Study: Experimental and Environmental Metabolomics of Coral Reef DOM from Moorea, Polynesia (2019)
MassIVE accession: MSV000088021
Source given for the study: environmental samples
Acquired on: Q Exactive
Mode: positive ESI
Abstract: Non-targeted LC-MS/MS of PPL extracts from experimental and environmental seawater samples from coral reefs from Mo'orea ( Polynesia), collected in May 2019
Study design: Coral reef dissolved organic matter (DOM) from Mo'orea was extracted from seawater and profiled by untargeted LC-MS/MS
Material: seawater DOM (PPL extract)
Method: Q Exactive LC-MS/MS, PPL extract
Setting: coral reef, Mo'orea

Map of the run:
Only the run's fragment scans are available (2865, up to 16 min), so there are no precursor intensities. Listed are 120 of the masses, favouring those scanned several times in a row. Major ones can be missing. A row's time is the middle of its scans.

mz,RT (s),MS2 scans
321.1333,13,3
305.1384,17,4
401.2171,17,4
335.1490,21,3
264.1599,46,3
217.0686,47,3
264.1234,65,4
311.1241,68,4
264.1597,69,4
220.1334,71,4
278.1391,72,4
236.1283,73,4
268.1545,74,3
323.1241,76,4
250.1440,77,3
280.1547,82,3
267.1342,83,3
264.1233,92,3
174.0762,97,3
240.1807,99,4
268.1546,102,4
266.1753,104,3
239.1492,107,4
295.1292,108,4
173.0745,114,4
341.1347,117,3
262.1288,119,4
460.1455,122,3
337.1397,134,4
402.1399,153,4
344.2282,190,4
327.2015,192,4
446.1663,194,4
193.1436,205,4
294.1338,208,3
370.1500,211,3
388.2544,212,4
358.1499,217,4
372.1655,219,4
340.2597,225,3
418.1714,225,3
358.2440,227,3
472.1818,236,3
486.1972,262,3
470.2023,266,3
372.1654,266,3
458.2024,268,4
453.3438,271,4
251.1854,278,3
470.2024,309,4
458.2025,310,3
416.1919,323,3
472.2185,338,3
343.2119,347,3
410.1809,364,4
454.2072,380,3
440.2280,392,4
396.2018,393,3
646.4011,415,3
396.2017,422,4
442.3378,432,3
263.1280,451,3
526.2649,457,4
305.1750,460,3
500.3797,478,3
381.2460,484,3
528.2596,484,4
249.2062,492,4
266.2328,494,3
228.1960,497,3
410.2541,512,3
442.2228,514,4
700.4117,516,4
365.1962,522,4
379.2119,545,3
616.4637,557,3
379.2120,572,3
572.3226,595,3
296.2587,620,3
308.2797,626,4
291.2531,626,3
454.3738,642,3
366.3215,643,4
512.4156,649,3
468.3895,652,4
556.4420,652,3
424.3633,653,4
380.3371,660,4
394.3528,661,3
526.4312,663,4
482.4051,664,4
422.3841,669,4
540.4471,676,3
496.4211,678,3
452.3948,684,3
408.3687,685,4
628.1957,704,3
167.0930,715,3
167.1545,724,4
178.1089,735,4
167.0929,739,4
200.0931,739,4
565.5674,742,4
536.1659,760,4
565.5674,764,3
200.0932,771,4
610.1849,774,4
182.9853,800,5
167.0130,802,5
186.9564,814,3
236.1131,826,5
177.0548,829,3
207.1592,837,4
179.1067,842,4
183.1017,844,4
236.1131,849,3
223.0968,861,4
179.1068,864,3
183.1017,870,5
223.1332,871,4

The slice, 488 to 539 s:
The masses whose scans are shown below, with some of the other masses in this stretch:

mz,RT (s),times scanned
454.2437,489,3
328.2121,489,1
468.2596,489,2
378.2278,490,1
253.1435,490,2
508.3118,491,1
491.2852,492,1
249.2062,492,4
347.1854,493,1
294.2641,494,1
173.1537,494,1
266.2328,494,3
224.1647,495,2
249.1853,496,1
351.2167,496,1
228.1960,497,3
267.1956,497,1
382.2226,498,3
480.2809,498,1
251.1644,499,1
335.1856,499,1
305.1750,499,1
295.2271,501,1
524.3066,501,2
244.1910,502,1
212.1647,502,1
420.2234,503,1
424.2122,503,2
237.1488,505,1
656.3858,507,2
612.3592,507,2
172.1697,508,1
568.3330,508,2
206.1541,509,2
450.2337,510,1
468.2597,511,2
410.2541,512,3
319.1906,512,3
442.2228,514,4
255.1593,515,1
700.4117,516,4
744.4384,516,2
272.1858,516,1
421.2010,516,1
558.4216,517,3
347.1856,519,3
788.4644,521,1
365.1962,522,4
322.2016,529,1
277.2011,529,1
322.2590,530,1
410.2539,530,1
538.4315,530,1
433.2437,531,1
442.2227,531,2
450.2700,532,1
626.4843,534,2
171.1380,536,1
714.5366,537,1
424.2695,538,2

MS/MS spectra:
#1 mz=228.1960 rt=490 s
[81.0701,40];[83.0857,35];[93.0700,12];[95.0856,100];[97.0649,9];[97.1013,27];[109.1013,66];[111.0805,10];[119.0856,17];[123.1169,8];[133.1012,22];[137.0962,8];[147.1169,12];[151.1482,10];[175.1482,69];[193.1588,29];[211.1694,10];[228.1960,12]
The ion is C13H26NO2+. Estimated probability 1.00. Class: Fatty Acyls.
Assigned peaks:
  228.1960 precursor
  211.1694 C13H23O2+ (loss of NH3)
  193.1588 C13H21O+ (loss of H2O + NH3)
  175.1482 C13H19+ (loss of 2 H2O + NH3)
  151.1482 C11H19+ (loss of C2H7NO2)
  147.1169 C11H15+
  133.1012 C10H13+
  123.1169 C9H15+
  119.0856 C9H11+
  111.0805 C7H11O+
  109.1013 C8H13+
  97.1013 C7H13+
  97.0649 C6H9O+
  95.0856 C7H11+
  93.0700 C7H9+
  83.0857 C6H11+
  81.0701 C6H9+

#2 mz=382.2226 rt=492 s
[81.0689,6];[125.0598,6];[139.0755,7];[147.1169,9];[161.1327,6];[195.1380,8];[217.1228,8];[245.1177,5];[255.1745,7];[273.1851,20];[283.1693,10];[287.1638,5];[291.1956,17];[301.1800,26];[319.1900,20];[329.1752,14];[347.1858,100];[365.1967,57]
Ion C20H32NO6+, likely [M+NH4]+ of C20H28O6; structure open. Estimated probability 0.99.
Assigned peaks:
  365.1967 C20H29O6+ (loss of NH3)
  347.1858 C20H27O5+ (loss of H2O + NH3)
  329.1752 C20H25O4+ (loss of 2 H2O + NH3)
  319.1900 C19H27O4+ (loss of CH5NO2)
  301.1800 C19H25O3+
  291.1956 C18H27O3+ (loss of C2H5NO3)
  287.1638 C18H23O3+
  283.1693 C19H23O2+
  273.1851 C18H25O2+
  255.1745 C18H23O+
  217.1228 C14H17O2+
  195.1380 C12H19O2+
  161.1327 C12H17+
  147.1169 C11H15+
  139.0755 C8H11O2+
  125.0598 C7H9O2+

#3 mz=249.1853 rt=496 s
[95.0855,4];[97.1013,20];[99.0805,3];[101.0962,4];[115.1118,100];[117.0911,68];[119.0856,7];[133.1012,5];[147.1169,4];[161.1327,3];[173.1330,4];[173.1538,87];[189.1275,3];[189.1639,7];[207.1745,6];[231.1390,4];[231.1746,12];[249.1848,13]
The ion is C16H25O2+. Estimated probability 0.98.
Assigned peaks:
  249.1848 precursor
  231.1746 C16H23O+ (loss of H2O)
  207.1745 C14H23O+ (loss of C2H2O)
  189.1639 C14H21+ (loss of C2H4O2)
  173.1538 C10H21O2+ (loss of C6H4)
  147.1169 C11H15+
  133.1012 C10H13+
  119.0856 C9H11+
  117.0911 C6H13O2+
  115.1118 C7H15O+
  101.0962 C6H13O+
  97.1013 C7H13+

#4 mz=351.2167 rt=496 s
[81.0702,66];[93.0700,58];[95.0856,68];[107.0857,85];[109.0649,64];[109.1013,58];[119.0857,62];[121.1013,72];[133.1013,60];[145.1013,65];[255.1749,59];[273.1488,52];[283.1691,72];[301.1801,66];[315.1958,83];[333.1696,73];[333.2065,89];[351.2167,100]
The ion is C20H31O5+. Estimated probability 1.00.
Assigned peaks:
  351.2167 precursor
  333.2065 C20H29O4+ (loss of H2O)
  315.1958 C20H27O3+ (loss of 2 H2O)
  301.1801 C19H25O3+
  283.1691 C19H23O2+
  273.1488 C17H21O3+
  255.1749 C18H23O+
  145.1013 C11H13+
  133.1013 C10H13+
  121.1013 C9H13+
  119.0857 C9H11+
  109.1013 C8H13+
  109.0649 C7H9O+
  107.0857 C8H11+
  95.0856 C7H11+
  93.0700 C7H9+
  81.0702 C6H9+

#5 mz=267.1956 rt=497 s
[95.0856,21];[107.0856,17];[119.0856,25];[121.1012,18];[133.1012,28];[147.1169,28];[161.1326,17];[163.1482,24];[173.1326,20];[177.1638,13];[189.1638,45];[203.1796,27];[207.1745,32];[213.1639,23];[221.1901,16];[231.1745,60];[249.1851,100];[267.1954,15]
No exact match. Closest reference: 12,15-dihydroxy-7-methyl-8-oxabicyclo[11.3.0]hexadeca-2,10-dien-9-one, CC1CCCC=CC2CC(O)CC2C(O)C=CC(=O)O1 ([M+H-H2O]+ 263.1642), shifted by +4.0313 (+H4). That gives C16H27O3+. The link is tentative.
Assigned peaks:
  267.1954 precursor
  249.1851 C16H25O2+ (loss of H2O)
  231.1745 C16H23O+ (loss of 2 H2O)
  221.1901 C15H25O+ (loss of CH2O2)
  213.1639 C16H21+ (loss of 3 H2O)
  207.1745 C14H23O+ (loss of C2H4O2)
  203.1796 C15H23+ (loss of CH2O2 + H2O)
  189.1638 C14H21+ (loss of C2H6O3)
  177.1638 C13H21+ (loss of C3H6O3)
  173.1326 C13H17+
  163.1482 C12H19+
  161.1326 C12H17+
  147.1169 C11H15+
  133.1012 C10H13+
  121.1012 C9H13+
  119.0856 C9H11+
  107.0856 C8H11+
  95.0856 C7H11+

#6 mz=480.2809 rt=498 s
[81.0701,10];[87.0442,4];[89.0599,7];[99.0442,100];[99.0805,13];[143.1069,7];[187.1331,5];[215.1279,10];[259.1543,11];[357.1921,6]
Ion C22H42NO10+, likely [M+NH4]+ of C22H38O10; structure open. Estimated probability 0.98.
Assigned peaks:
  259.1543 C13H23O5+
  215.1279 C11H19O4+
  187.1331 C10H19O3+
  143.1069 C8H15O2+
  99.0805 C6H11O+
  99.0442 C5H7O2+
  89.0599 C4H9O2+
  87.0442 C4H7O2+
  81.0701 C6H9+

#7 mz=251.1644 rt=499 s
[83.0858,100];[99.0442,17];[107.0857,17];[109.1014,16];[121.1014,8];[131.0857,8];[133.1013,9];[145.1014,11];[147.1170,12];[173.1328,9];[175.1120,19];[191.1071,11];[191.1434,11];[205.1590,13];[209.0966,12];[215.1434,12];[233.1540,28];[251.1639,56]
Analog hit: parthenolide | C=C1C(=O)OC2C1CCC(C)=CCCC1(C)OC21 | [M+H]+ | delta +2.0157 | +H2. Likely C15H22O3, observed as [M+H]+. Treat the relationship as a lead only.
Assigned peaks:
  251.1639 precursor
  233.1540 C15H21O2+ (loss of H2O)
  215.1434 C15H19O+ (loss of 2 H2O)
  205.1590 C14H21O+ (loss of CH2O2)
  191.1434 C13H19O+ (loss of C2H4O2)
  191.1071 C12H15O2+ (loss of C3H8O)
  175.1120 C12H15O+ (loss of C3H8O2)
  173.1328 C13H17+ (loss of C2H6O3)
  147.1170 C11H15+
  145.1014 C11H13+
  133.1013 C10H13+
  131.0857 C10H11+
  121.1014 C9H13+
  109.1014 C8H13+
  107.0857 C8H11+
  83.0858 C6H11+

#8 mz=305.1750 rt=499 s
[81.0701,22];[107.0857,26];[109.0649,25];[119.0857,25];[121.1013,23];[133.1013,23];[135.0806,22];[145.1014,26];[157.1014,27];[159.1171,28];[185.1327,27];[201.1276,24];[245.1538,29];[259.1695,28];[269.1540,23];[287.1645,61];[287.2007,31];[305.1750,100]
The ion is C18H25O4+. Estimated probability 1.00.
Assigned peaks:
  305.1750 precursor
  287.1645 C18H23O3+ (loss of H2O)
  269.1540 C18H21O2+ (loss of 2 H2O)
  259.1695 C17H23O2+ (loss of CH2O2)
  245.1538 C16H21O2+ (loss of C2H4O2)
  201.1276 C14H17O+
  185.1327 C14H17+
  159.1171 C12H15+
  157.1014 C12H13+
  145.1014 C11H13+
  135.0806 C9H11O+
  133.1013 C10H13+
  121.1013 C9H13+
  119.0857 C9H11+
  109.0649 C7H9O+
  107.0857 C8H11+
  81.0701 C6H9+

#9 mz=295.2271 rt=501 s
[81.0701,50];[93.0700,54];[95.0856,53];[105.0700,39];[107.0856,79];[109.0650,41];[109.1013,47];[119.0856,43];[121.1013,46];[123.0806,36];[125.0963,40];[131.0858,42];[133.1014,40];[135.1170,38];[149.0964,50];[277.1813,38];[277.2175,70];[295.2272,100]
The ion is C18H31O3+. Estimated probability 1.00.
Assigned peaks:
  295.2272 precursor
  149.0964 C10H13O+
  135.1170 C10H15+
  133.1014 C10H13+
  131.0858 C10H11+
  125.0963 C8H13O+
  123.0806 C8H11O+
  121.1013 C9H13+
  119.0856 C9H11+
  109.1013 C8H13+
  109.0650 C7H9O+
  107.0856 C8H11+
  105.0700 C8H9+
  95.0856 C7H11+
  93.0700 C7H9+
  81.0701 C6H9+

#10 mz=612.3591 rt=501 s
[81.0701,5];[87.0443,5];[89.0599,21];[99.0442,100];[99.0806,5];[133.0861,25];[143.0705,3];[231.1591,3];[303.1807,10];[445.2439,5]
Ion C28H54NO13+, likely [M+NH4]+ of C28H50O13; structure open. Estimated probability 0.97. Class: Carboxylic acids and derivatives.
Assigned peaks:
  303.1807 C15H27O6+
  133.0861 C6H13O3+
  99.0806 C6H11O+
  99.0442 C5H7O2+
  89.0599 C4H9O2+
  87.0443 C4H7O2+
  81.0701 C6H9+

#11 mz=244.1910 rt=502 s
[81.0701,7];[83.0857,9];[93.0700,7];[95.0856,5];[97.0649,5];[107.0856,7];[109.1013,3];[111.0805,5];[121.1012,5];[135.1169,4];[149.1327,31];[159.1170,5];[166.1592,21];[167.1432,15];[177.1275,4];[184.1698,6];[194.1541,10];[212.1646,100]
Ion C13H26NO3+, likely [M+H]+ of C13H25NO3; structure open. Estimated probability 1.00. Class: Fatty Acyls.
Assigned peaks:
  212.1646 C12H22NO2+ (loss of CH4O)
  194.1541 C12H20NO+
  184.1698 C11H22NO+ (loss of C2H4O2)
  177.1275 C12H17O+
  167.1432 C11H19O+ (loss of C2H7NO2)
  166.1592 C11H20N+ (loss of C2H6O3)
  159.1170 C12H15+
  149.1327 C11H17+
  135.1169 C10H15+
  121.1012 C9H13+
  111.0805 C7H11O+
  107.0856 C8H11+
  97.0649 C6H9O+
  95.0856 C7H11+
  93.0700 C7H9+
  83.0857 C6H11+
  81.0701 C6H9+

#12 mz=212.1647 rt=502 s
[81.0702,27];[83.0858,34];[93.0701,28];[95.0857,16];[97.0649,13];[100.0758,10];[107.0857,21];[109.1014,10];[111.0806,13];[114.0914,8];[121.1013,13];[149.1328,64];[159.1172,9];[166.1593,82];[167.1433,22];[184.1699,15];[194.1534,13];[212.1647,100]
The ion is C12H22NO2+. Estimated probability 1.00.
Assigned peaks:
  212.1647 precursor
  194.1534 C12H20NO+ (loss of H2O)
  184.1699 C11H22NO+ (loss of CO)
  167.1433 C11H19O+ (loss of CH3NO)
  166.1593 C11H20N+ (loss of CH2O2)
  159.1172 C12H15+ (loss of 2 H2O + NH3)
  149.1328 C11H17+ (loss of CH5NO2)
  121.1013 C9H13+ (loss of C3H9NO2)
  114.0914 C6H12NO+ (loss of C6H10O)
  111.0806 C7H11O+
  109.1014 C8H13+
  107.0857 C8H11+
  100.0758 C5H10NO+
  97.0649 C6H9O+
  95.0857 C7H11+
  93.0701 C7H9+
  83.0858 C6H11+
  81.0702 C6H9+

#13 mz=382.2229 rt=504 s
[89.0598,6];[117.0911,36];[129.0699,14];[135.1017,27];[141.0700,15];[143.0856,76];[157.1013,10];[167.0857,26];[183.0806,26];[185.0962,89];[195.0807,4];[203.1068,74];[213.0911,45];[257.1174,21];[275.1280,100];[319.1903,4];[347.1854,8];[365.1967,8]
Ion C20H32NO6+, likely [M+NH4]+ of C20H28O6; structure open. Estimated probability 0.96.
Assigned peaks:
  365.1967 C20H29O6+ (loss of NH3)
  347.1854 C20H27O5+ (loss of H2O + NH3)
  203.1068 C13H15O2+
  195.0807 C14H11O+
  185.0962 C13H13O+
  183.0806 C13H11O+
  167.0857 C13H11+
  157.1013 C12H13+
  143.0856 C11H11+
  141.0700 C11H9+
  135.1017 C6H15O3+
  129.0699 C10H9+
  117.0911 C6H13O2+
  89.0598 C4H9O2+

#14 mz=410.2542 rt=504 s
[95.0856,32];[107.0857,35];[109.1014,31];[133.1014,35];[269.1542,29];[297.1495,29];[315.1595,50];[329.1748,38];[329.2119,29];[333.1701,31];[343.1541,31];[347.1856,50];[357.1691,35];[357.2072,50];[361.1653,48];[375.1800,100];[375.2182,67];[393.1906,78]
Ion C22H36NO6+, likely [M+NH4]+ of C22H32O6; structure open. Estimated probability 0.97.
Assigned peaks:
  357.2072 C22H29O4+ (loss of 2 H2O + NH3)
  347.1856 C20H27O5+
  333.1701 C19H25O5+
  329.2119 C21H29O3+
  329.1748 C20H25O4+
  315.1595 C19H23O4+
  297.1495 C19H21O3+
  133.1014 C10H13+
  109.1014 C8H13+
  107.0857 C8H11+
  95.0856 C7H11+

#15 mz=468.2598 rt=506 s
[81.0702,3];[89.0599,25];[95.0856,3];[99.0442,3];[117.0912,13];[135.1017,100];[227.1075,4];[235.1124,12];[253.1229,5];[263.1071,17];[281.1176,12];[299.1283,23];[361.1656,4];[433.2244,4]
Ion C24H38NO8+, likely [M+NH4]+ of C24H34O8; structure open. This scan alone may not settle the call. Estimated probability 0.91.
Assigned peaks:
  253.1229 C17H17O2+
  235.1124 C17H15O+
  135.1017 C6H15O3+
  117.0912 C6H13O2+
  89.0599 C4H9O2+

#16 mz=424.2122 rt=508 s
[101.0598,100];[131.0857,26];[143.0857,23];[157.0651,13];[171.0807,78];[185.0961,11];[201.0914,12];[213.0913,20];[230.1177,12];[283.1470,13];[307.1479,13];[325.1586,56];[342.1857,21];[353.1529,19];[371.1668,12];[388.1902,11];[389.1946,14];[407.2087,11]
Ion C25H30NO5+, likely [M+H]+ of C25H29NO5; structure open. Estimated probability 0.83.
Assigned peaks:
  407.2087 C25H29NO4+•
  388.1902 C25H26NO3+ (loss of 2 H2O)
  342.1857 C24H24NO+
  325.1586 C24H21O+
  307.1479 C24H19+
  230.1177 C14H16NO2+
  213.0913 C14H13O2+
  201.0914 C13H13O2+
  185.0961 C13H13O+
  171.0807 C12H11O+
  157.0651 C11H9O+
  143.0857 C11H11+
  131.0857 C10H11+
  101.0598 C5H9O2+

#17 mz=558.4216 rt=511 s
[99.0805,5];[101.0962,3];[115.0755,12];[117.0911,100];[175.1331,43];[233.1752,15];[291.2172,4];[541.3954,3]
Tentatively PPG (9), CC(O)COC(C)COC(C)COC(C)COC(C)COC(C)COC(C)COC(C)COC(C)CO (C27H56O10, [M+NH4]+). Estimated probability 0.67. Class: Organooxygen compounds.
Ranked candidates for C27H56O10 [M+NH4]+:
  PPG (9), CC(O)COC(C)COC(C)COC(C)COC(C)COC(C)COC(C)COC(C)COC(C)CO, p=0.67
  other, p=0.33
Assigned peaks:
  233.1752 C12H25O4+
  175.1331 C9H19O3+
  117.0911 C6H13O2+
  115.0755 C6H11O2+
  99.0805 C6H11O+

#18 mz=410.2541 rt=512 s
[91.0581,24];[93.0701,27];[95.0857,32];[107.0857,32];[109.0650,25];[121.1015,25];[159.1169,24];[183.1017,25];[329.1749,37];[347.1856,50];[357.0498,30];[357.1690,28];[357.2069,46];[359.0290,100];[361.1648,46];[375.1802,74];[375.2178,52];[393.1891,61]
Ion C22H36NO6+, likely [M+NH4]+ of C22H32O6; structure open. Estimated probability 0.96.
Assigned peaks:
  375.2178 C22H31O5+ (loss of H2O + NH3)
  357.2069 C22H29O4+ (loss of 2 H2O + NH3)
  347.1856 C20H27O5+
  329.1749 C20H25O4+
  183.1017 C10H15O3+
  159.1169 C12H15+
  121.1015 C9H13+
  109.0650 C7H9O+
  107.0857 C8H11+
  95.0857 C7H11+
  93.0701 C7H9+

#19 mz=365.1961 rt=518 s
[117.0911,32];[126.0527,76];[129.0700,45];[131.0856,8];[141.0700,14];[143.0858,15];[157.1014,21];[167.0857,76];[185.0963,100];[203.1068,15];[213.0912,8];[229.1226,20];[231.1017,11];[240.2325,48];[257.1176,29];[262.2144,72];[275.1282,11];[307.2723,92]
Ion C20H29O6+, likely [M+H]+ of C20H28O6; structure open. Estimated probability 0.83.
Assigned peaks:
  275.1282 C16H19O4+ (loss of C4H10O2)
  231.1017 C14H15O3+
  229.1226 C15H17O2+
  203.1068 C13H15O2+
  185.0963 C13H13O+
  167.0857 C13H11+
  157.1014 C12H13+
  143.0858 C11H11+
  141.0700 C11H9+
  131.0856 C10H11+
  129.0700 C10H9+
  117.0911 C6H13O2+

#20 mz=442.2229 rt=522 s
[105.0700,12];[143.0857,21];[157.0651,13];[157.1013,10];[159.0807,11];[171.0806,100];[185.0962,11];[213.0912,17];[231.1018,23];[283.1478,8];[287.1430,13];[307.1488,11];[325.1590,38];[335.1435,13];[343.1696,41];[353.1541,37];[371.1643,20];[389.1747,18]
Ion C25H32NO6+, likely [M+NH4]+ of C25H28O6; structure open. Estimated probability 0.90.
Assigned peaks:
  389.1747 C25H25O4+ (loss of 2 H2O + NH3)
  371.1643 C25H23O3+
  353.1541 C25H21O2+
  343.1696 C24H23O2+
  325.1590 C24H21O+
  307.1488 C24H19+
  283.1478 C22H19+
  231.1018 C14H15O3+
  213.0912 C14H13O2+
  185.0962 C13H13O+
  171.0806 C12H11O+
  159.0807 C11H11O+
  157.1013 C12H13+
  157.0651 C11H9O+
  143.0857 C11H11+
  105.0700 C8H9+

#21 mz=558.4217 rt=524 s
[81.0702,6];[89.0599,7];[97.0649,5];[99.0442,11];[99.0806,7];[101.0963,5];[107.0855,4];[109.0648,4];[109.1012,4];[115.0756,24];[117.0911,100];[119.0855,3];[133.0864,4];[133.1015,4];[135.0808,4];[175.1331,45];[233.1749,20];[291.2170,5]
Tentatively PPG (9), CC(O)COC(C)COC(C)COC(C)COC(C)COC(C)COC(C)COC(C)COC(C)CO (C27H56O10, [M+NH4]+). Estimated probability 0.64. Class: Organooxygen compounds.
Ranked candidates for C27H56O10 [M+NH4]+:
  PPG (9), CC(O)COC(C)COC(C)COC(C)COC(C)COC(C)COC(C)COC(C)COC(C)CO, p=0.64
  other, p=0.36
Assigned peaks:
  291.2170 C15H31O5+
  233.1749 C12H25O4+
  175.1331 C9H19O3+
  133.1015 C10H13+
  133.0864 C6H13O3+
  117.0911 C6H13O2+
  115.0756 C6H11O2+
  109.1012 C8H13+
  101.0963 C6H13O+
  99.0806 C6H11O+
  99.0442 C5H7O2+
  97.0649 C6H9O+
  89.0599 C4H9O2+
  81.0702 C6H9+

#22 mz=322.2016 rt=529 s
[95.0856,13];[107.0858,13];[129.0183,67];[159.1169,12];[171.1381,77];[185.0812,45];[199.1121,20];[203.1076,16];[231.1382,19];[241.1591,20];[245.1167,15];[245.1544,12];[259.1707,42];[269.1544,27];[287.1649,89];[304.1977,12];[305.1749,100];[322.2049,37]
Ion C18H28NO4+, likely [M+NH4]+ of C18H24O4; structure open. Estimated probability 0.99.
Assigned peaks:
  322.2049 precursor
  305.1749 C18H25O4+ (loss of NH3)
  287.1649 C18H23O3+ (loss of H2O + NH3)
  269.1544 C18H21O2+ (loss of 2 H2O + NH3)
  245.1544 C16H21O2+ (loss of C2H7NO2)
  245.1167 C15H17O3+
  241.1591 C17H21O+
  231.1382 C15H19O2+ (loss of C3H9NO2)
  203.1076 C13H15O2+
  185.0812 C9H13O4+
  171.1381 C10H19O2+
  159.1169 C12H15+
  129.0183 C5H5O4+
  107.0858 C8H11+
  95.0856 C7H11+

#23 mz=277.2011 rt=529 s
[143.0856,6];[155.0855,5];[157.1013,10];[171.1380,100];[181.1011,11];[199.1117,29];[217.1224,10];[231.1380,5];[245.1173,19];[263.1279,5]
Ion C14H29O5+, likely [M+H]+ of C14H28O5; structure open. Estimated probability 0.98. Class: Fatty Acyls.
Assigned peaks:
  171.1380 C10H19O2+
  143.0856 C11H11+

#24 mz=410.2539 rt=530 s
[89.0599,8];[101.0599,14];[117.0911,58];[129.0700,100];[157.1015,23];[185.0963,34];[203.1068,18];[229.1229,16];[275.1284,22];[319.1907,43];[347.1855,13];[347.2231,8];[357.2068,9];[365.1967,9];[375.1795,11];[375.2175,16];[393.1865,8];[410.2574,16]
Ion C22H36NO6+, likely [M+NH4]+ of C22H32O6; structure open. Estimated probability 0.90.
Assigned peaks:
  410.2574 precursor
  375.2175 C22H31O5+ (loss of H2O + NH3)
  365.1967 C20H29O6+ (loss of C2H7N)
  357.2068 C22H29O4+ (loss of 2 H2O + NH3)
  347.2231 C21H31O4+ (loss of CH5NO2)
  347.1855 C20H27O5+
  319.1907 C19H27O4+ (loss of C3H9NO2)
  203.1068 C13H15O2+
  185.0963 C13H13O+
  157.1015 C12H13+
  129.0700 C10H9+
  117.0911 C6H13O2+
  101.0599 C5H9O2+

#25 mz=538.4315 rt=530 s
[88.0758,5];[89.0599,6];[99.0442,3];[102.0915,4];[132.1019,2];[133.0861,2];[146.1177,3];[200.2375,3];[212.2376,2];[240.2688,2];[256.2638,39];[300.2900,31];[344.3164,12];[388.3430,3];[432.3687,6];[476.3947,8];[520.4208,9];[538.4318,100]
Ion formula probably C28H60NO8+. Estimated probability 0.69.
Ranked candidates for C28H59NO8 [M+H]+:
  CCCCCCCCCCCCN(CCOCCOCCOCCO)CCOCCOCCOCCO, p=0.20
  CCCCCCCCCCCCN(CCOCCO)CCOCCOCCOCCOCCOCCO (in silico), p=0.06
  other, p=0.74
Assigned peaks:
  538.4318 precursor
  520.4208 C28H58NO7+ (loss of H2O)
  476.3947 C26H54NO6+ (loss of C2H6O2)
  432.3687 C24H50NO5+
  388.3430 C22H46NO4+
  344.3164 C20H42NO3+
  300.2900 C18H38NO2+
  256.2638 C16H34NO+
  240.2688 C16H34N+
  212.2376 C14H30N+
  200.2375 C13H30N+
  146.1177 C7H16NO2+
  132.1019 C6H14NO2+
  102.0915 C5H12NO+
  99.0442 C5H7O2+
  88.0758 C4H10NO+

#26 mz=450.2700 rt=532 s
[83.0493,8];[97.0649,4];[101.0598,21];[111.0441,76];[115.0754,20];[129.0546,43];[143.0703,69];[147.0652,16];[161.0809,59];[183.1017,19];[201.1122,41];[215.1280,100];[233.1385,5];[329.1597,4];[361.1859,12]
Ion C21H40NO9+, likely [M+NH4]+ of C21H36O9; structure open. Estimated probability 0.98.
Assigned peaks:
  361.1859 C17H29O8+ (loss of C4H11NO)
  233.1385 C11H21O5+
  215.1280 C11H19O4+
  201.1122 C10H17O4+
  183.1017 C10H15O3+
  161.0809 C7H13O4+
  147.0652 C6H11O4+
  143.0703 C7H11O3+
  129.0546 C6H9O3+
  115.0754 C6H11O2+
  111.0441 C6H7O2+
  101.0598 C5H9O2+
  97.0649 C6H9O+
  83.0493 C5H7O+

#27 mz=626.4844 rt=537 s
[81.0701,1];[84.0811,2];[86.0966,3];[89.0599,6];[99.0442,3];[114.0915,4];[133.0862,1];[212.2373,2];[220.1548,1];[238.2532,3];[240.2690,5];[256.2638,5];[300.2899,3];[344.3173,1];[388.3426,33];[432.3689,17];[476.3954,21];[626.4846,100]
Ion formula probably C32H68NO10+. This spectrum alone may not be enough to confirm it. Estimated probability 0.68.
Assigned peaks:
  626.4846 precursor
  476.3954 C26H54NO6+
  432.3689 C24H50NO5+
  388.3426 C22H46NO4+
  300.2899 C18H38NO2+
  256.2638 C16H34NO+
  240.2690 C16H34N+
  238.2532 C16H32N+
  220.1548 C10H22NO4+
  212.2373 C14H30N+
  133.0862 C6H13O3+
  99.0442 C5H7O2+
  89.0599 C4H9O2+

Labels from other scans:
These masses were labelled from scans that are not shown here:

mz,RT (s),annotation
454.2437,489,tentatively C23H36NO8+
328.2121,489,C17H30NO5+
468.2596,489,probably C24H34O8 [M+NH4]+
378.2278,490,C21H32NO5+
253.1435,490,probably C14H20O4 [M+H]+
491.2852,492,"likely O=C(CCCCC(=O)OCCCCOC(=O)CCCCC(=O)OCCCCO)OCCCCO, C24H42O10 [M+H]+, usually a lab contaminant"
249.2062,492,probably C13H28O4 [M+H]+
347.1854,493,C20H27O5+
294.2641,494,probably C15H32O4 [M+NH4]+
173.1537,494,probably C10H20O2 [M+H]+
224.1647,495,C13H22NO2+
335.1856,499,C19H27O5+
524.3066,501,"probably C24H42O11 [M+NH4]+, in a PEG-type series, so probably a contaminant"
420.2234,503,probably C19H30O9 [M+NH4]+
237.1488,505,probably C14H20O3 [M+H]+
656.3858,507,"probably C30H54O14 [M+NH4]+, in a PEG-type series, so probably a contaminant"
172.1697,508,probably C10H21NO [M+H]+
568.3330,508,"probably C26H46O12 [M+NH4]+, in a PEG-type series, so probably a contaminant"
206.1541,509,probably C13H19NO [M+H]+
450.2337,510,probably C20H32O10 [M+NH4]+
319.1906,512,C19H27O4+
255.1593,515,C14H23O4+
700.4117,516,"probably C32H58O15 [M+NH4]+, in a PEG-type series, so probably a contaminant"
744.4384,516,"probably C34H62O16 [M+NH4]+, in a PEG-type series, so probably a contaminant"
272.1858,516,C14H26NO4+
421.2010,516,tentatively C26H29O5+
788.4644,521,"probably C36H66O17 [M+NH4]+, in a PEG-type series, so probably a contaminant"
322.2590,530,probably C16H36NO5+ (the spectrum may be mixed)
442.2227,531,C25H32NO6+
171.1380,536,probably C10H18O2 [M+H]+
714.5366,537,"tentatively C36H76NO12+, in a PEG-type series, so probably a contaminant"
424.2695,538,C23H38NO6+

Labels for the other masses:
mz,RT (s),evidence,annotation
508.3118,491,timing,"probably [M+NH4]+ of the molecule that gives 491.2852 (C24H42O10), usually a lab contaminant"
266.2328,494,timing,probably [M+NH4]+ of the molecule that gives 249.2062 (C13H28O4)
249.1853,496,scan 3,C16H25O2+
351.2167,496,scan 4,C20H31O5+
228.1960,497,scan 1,C13H26NO2+
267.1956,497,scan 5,C16H27O3+
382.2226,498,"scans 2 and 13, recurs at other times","probably C20H28O6 [M+NH4]+ (perhaps background, or a peak's tail)"
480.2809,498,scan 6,"probably C22H38O10 [M+NH4]+, in a PEG-type series, so probably a contaminant"
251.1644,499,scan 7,probably C15H22O3 [M+H]+
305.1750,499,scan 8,C18H25O4+
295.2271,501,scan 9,C18H31O3+
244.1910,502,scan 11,probably C13H25NO3 [M+H]+
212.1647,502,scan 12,C12H22NO2+
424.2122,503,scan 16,probably C25H29NO5 [M+H]+
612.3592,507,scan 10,"probably C28H50O13 [M+NH4]+, in a PEG-type series, so probably a contaminant"
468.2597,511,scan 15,probably C24H34O8 [M+NH4]+
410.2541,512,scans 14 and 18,probably C22H32O6 [M+NH4]+
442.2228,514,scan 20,probably C25H28O6 [M+NH4]+
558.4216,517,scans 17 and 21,"tentatively PPG (9), C27H56O10 [M+NH4]+, usually a lab contaminant"
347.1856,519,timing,probably [M+H-H2O]+ of the molecule that gives 365.1962 (C20H28O6)
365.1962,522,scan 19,probably C20H28O6 [M+H]+
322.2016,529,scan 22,probably C18H24O4 [M+NH4]+
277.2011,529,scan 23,probably C14H28O5 [M+H]+
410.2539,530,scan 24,probably C22H32O6 [M+NH4]+
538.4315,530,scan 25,"tentatively C28H60NO8+, in a PEG-type series, so probably a contaminant"
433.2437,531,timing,probably [M+H]+ of the molecule that gives 450.2700 (C21H36O9)
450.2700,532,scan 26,probably C21H36O9 [M+NH4]+
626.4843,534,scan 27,"tentatively C32H68NO10+, in a PEG-type series, so probably a contaminant"

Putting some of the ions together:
- At 492 s, 2 masses probably come from one molecule, likely O=C(CCCCC(=O)OCCCCOC(=O)CCCCC(=O)OCCCCO)OCCCCO (C24H42O10), usually a lab contaminant: 491.2852 [M+H]+ and 508.3118 [M+NH4]+.
- At 492 s, 2 masses probably come from one molecule, C13H28O4: 249.2062 [M+H]+ and 266.2328 [M+NH4]+.
- At 522 s, 2 masses probably come from one molecule, C20H28O6: 365.1962 [M+H]+ and 347.1856 [M+H-H2O]+.
- At 532 s, 2 masses probably come from one molecule, C21H36O9: 450.2700 [M+NH4]+ and 433.2437 [M+H]+.